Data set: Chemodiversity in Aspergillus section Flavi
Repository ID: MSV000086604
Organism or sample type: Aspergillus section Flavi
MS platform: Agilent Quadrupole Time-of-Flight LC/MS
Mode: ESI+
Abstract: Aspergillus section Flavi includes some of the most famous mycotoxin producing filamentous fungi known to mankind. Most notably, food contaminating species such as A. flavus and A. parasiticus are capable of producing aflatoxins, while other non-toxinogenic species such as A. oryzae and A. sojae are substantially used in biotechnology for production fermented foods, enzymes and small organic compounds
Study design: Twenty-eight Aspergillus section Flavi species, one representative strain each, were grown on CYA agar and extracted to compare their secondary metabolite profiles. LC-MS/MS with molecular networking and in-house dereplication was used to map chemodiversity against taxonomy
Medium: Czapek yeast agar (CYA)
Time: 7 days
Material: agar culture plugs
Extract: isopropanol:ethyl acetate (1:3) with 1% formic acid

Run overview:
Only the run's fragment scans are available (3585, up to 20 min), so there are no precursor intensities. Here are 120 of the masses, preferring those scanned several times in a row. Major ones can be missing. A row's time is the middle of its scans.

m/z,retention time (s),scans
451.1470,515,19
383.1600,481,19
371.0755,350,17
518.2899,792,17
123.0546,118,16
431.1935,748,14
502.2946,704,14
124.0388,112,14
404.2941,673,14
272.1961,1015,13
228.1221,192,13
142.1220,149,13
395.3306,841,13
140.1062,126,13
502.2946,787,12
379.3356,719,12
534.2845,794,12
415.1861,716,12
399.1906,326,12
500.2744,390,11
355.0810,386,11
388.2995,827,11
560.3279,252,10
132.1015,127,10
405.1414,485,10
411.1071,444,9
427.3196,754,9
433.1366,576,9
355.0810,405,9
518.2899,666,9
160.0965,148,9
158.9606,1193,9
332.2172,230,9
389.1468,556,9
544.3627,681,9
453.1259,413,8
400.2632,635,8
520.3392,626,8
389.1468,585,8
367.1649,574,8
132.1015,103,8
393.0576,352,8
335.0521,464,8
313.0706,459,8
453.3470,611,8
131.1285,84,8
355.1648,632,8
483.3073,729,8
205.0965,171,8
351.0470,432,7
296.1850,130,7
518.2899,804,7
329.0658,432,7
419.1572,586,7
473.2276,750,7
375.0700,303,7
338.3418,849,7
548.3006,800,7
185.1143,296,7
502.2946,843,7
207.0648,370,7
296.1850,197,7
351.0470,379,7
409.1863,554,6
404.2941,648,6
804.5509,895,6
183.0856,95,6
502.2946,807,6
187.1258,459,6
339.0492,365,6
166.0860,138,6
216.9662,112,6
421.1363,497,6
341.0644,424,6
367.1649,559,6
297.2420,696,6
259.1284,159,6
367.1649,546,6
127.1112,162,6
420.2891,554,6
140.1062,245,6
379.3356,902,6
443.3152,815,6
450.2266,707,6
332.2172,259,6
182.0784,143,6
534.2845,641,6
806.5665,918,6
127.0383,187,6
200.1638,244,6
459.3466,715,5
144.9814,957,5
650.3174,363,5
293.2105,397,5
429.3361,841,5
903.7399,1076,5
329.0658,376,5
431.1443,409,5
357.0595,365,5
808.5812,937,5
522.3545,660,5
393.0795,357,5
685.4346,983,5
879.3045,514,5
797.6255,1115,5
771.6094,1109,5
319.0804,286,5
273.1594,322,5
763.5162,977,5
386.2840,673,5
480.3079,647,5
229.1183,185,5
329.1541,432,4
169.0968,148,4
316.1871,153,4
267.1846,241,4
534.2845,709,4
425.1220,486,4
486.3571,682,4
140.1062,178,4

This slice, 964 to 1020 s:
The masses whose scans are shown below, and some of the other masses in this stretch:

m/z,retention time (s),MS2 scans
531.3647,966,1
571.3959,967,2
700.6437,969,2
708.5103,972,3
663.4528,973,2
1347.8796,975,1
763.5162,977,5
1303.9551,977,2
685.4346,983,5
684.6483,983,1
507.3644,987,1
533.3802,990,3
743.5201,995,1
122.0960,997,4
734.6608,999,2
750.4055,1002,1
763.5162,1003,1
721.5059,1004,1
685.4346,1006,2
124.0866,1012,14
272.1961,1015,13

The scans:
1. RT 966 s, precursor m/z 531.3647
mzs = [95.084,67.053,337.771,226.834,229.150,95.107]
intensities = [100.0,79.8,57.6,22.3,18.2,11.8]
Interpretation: Best ion formula, uncertain: C30H52NaO6+.
Fragment ions: 67.053: C5H7+; 95.084: C7H11+

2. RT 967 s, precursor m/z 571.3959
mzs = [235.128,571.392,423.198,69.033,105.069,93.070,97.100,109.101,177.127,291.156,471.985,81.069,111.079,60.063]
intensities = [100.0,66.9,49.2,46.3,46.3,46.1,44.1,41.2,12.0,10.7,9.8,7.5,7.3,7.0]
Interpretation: The ion is C33H56NaO6+. Likely class: Glycerolipids. This scan alone may not settle the call.
Fragment ions: 69.033: C4H5O+; 81.069: C6H9+; 93.070: C7H9+; 97.100: C7H13+; 105.069: C8H9+; 109.101: C8H13+; 111.079: C7H11O+; 177.127: C12H17O+; 571.392: precursor

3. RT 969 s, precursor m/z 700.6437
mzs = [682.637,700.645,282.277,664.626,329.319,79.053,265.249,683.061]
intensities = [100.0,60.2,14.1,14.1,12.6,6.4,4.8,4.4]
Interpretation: A weak lead: Cer 42:0;O5, C42H85NO6, [M+H]+.
Fragment ions: 79.053: C6H7+; 282.277: C18H36NO+; 329.319: C24H41+; 664.626: C42H82NO4+; 682.637: C42H84NO5+; 700.645: precursor

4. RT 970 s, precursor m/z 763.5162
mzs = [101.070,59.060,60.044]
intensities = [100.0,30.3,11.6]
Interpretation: Low-mass fragments fit 101.070 C4H9N2O+, 60.044 C2H6NO+, 59.060 C2H7N2+. Formula: undetermined. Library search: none.

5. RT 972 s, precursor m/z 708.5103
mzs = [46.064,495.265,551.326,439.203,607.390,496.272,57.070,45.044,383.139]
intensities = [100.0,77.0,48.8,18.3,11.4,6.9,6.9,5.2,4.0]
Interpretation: Low-mass fragments fit 57.070 C4H9+, 46.064 C2H8N+. Formula: undetermined. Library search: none.

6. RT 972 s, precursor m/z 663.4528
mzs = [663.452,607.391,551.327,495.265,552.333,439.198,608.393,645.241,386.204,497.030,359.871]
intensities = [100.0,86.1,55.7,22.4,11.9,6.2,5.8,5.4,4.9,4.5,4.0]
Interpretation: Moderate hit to Tris(2,4-di-tert-butylphenyl)phosphate, CC(C)(C)c1ccc(OP(=O)(Oc2ccc(C(C)(C)C)cc2C(C)(C)C)Oc2ccc(C(C)(C)C)cc2C(C)(C)C)c(C(C)(C)C)c1; C42H63O4P as [M+H]+. The formula is firmer than the structure. Belongs to Organic acids and derivatives / Organic phosphoric acids and derivatives.
Fragment ions: 495.265: C30H40O4P+; 551.327: C34H48O4P+; 607.391: C38H56O4P+; 663.452: precursor

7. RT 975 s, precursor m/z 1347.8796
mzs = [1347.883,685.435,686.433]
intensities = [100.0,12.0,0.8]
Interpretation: Elutes with scan 6, and together they fit one molecule, C42H63O4P, as [M+H]+ there and [2M+Na]+ here. The ion is then C84H126NaO8P2+.

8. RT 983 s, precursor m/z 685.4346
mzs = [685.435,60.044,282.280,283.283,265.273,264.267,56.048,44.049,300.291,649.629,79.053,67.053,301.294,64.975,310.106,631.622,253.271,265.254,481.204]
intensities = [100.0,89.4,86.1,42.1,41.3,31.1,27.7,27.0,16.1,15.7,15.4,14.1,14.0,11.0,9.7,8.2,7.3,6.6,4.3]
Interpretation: The ion is C42H63NaO4P+. Another ion of the same compound would help confirm this. Some main peaks are unassigned, so the spectrum may be mixed.

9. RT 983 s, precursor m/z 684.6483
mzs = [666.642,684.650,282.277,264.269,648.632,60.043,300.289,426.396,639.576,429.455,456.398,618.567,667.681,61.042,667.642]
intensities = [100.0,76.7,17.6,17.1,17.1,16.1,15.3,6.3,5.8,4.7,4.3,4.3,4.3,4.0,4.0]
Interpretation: A weak lead: Cer 42:0;O4, C42H85NO5, [M+H]+.
Fragment ions: 60.043: C2H6NO+; 264.269: C18H34N+; 282.277: C18H36NO+; 300.289: C18H38NO2+; 426.396: C26H52NO3+; 666.642: C42H84NO4+; 684.650: precursor

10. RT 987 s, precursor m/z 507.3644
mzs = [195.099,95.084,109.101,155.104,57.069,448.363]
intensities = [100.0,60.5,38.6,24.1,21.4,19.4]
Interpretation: Best ion formula, uncertain: C28H52NaO6+.
Fragment ions: 57.069: C4H9+; 109.101: C8H13+; 155.104: C7H16NaO2+; 195.099: C9H16NaO3+

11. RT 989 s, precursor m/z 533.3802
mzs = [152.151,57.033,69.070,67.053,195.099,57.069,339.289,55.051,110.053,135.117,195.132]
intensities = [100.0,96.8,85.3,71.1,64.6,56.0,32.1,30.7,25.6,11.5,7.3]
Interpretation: Low-mass fragments fit 135.117 C10H15+, 69.070 C5H9+, 57.069 C4H9+, 57.033 C3H5O+. Formula: undetermined. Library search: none.

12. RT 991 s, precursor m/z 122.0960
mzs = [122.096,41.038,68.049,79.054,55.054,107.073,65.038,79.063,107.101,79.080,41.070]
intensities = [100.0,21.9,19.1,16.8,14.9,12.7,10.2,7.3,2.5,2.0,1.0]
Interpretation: [M+H]+ of C8H11N; best candidate, uncertain: 2,4,6-Trimethylpyridine, Cc1cc(C)nc(C)c1. Likely class: Pyridines and derivatives.
Fragment ions: 41.038: C3H5+; 55.054: C4H7+; 65.038: C5H5+; 68.049: C4H6N+; 79.054: C6H7+; 107.073: C7H9N+•; 122.096: precursor
Candidates for C8H11N [M+H]+, with the chance of each: 2,4,6-Trimethylpyridine, Cc1cc(C)nc(C)c1 (59%); none of these (41%)

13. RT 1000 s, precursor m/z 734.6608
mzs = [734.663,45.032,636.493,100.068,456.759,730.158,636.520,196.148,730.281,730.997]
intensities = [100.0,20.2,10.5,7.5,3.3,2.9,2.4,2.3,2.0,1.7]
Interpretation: The ion is C44H89NNaO5+. Another ion of the same compound would help confirm this.

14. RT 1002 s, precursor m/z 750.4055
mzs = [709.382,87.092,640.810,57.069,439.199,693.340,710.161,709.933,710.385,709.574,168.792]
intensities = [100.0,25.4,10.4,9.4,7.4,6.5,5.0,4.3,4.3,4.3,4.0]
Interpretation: Low-mass fragments fit 87.092 C4H11N2+, 57.069 C4H9+. Formula: undetermined. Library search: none.

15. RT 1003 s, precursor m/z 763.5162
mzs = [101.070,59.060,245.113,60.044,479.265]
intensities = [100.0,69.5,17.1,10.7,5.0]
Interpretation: Low-mass fragments fit 101.070 C4H9N2O+, 60.044 C2H6NO+, 59.060 C2H7N2+. Formula: undetermined. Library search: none.

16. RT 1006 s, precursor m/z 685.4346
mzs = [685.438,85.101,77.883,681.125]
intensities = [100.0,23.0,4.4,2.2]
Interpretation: [M+Na]+ of C42H63O4P; best candidate, uncertain: Tris(2,4-di-tert-butylphenyl)phosphate, CC(C)(C)c1ccc(OP(=O)(Oc2ccc(C(C)(C)C)cc2C(C)(C)C)Oc2ccc(C(C)(C)C)cc2C(C)(C)C)c(C(C)(C)C)c1. Likely class: Organic phosphoric acids and derivatives. Another ion of the same compound would help confirm this.
Fragment ions: 85.101: C6H13+; 685.438: precursor

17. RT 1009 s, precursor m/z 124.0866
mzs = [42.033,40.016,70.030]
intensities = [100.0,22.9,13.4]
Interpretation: C6H10N3+; most likely C6H9N3 as [M+H]+. No structure assigned.
Fragment ions: 42.033: C2H4N+
Candidates for C6H9N3 [M+H]+, with the chance of each: benzene-1,3,5-triamine, Nc1cc(N)cc(N)c1 (34%); benzene-1,2,4-triamine, Nc1ccc(N)c(N)c1 (11%); 3,3'-Iminobispropanenitrile, N#CCCNCCC#N (9%); 2-amino-4,6-dimethylpyrimidine, Cc1cc(C)nc(N)n1 (6%); none of these (40%)

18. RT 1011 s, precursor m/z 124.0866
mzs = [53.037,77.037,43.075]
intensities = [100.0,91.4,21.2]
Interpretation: The ion is C6H10N3+. This scan alone may not settle the call. Some main peaks are unassigned, so the spectrum may be mixed.

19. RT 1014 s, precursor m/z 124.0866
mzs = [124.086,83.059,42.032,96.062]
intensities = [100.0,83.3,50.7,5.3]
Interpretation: The ion is C6H10N3+. Likely class: Organonitrogen compounds. This scan alone may not settle the call.
Fragment ions: 83.059: C4H7N2+; 124.086: precursor

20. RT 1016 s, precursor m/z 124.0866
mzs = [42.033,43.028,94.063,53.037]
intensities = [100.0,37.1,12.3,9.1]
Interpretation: C6H10N3+; most likely C6H9N3 as [M+H]+. No structure assigned.
Fragment ions: 42.033: C2H4N+
Candidates for C6H9N3 [M+H]+, with the chance of each: 2,4,6-trimethyl-1,3,5-triazine, Cc1nc(C)nc(C)n1 (22%); none of these (78%)

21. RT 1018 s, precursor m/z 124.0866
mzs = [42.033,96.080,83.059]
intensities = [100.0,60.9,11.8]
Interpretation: [M+H]+ of C6H9N3; best candidate, uncertain: 3,3'-Iminobispropanenitrile, N#CCCNCCC#N. Likely class: Organonitrogen compounds.
Fragment ions: 42.033: C2H4N+; 83.059: C4H7N2+
Candidates for C6H9N3 [M+H]+, with the chance of each: 3,3'-Iminobispropanenitrile, N#CCCNCCC#N (60%); none of these (40%)

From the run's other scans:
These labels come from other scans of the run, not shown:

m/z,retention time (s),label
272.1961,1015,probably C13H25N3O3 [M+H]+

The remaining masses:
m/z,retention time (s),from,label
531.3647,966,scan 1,tentatively C30H52NaO6+
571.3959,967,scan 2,probably C33H56NaO6+
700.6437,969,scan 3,"tentatively Cer 42:0;O5, C42H85NO6 [M+H]+"
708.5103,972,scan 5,unassigned
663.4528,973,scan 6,"tentatively Tris(2,4-di-tert-butylphenyl)phosphate or an isomer, C42H63O4P [M+H]+, usually a lab contaminant"
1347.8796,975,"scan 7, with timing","probably [2M+Na]+ of the molecule that gives 663.4528 (tentatively Tris(2,4-di-tert-butylphenyl)phosphate or an isomer), usually a lab contaminant"
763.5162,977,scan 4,unassigned
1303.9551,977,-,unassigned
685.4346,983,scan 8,probably C42H63NaO4P+ (the spectrum may be mixed)
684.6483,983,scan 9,"tentatively Cer 42:0;O4, C42H85NO5 [M+H]+"
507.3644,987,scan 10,tentatively C28H52NaO6+
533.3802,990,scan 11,unassigned
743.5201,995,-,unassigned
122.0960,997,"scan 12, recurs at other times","tentatively 2,4,6-Trimethylpyridine, C8H11N [M+H]+, usually a lab contaminant (perhaps background, or a peak's tail)"
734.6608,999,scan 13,probably C44H89NNaO5+
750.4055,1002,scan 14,unassigned
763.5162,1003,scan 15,unassigned
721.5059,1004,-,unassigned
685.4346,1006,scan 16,"tentatively Tris(2,4-di-tert-butylphenyl)phosphate, C42H63O4P [M+Na]+, usually a lab contaminant"
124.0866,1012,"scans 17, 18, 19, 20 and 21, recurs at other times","tentatively 3,3'-Iminobispropanenitrile, C6H9N3 [M+H]+ (perhaps background, or a peak's tail)"

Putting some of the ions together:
- At 973 s, 2 masses probably come from one molecule, tentatively Tris(2,4-di-tert-butylphenyl)phosphate or an isomer (C42H63O4P), usually a lab contaminant: 663.4528 [M+H]+ and 1347.8796 [2M+Na]+.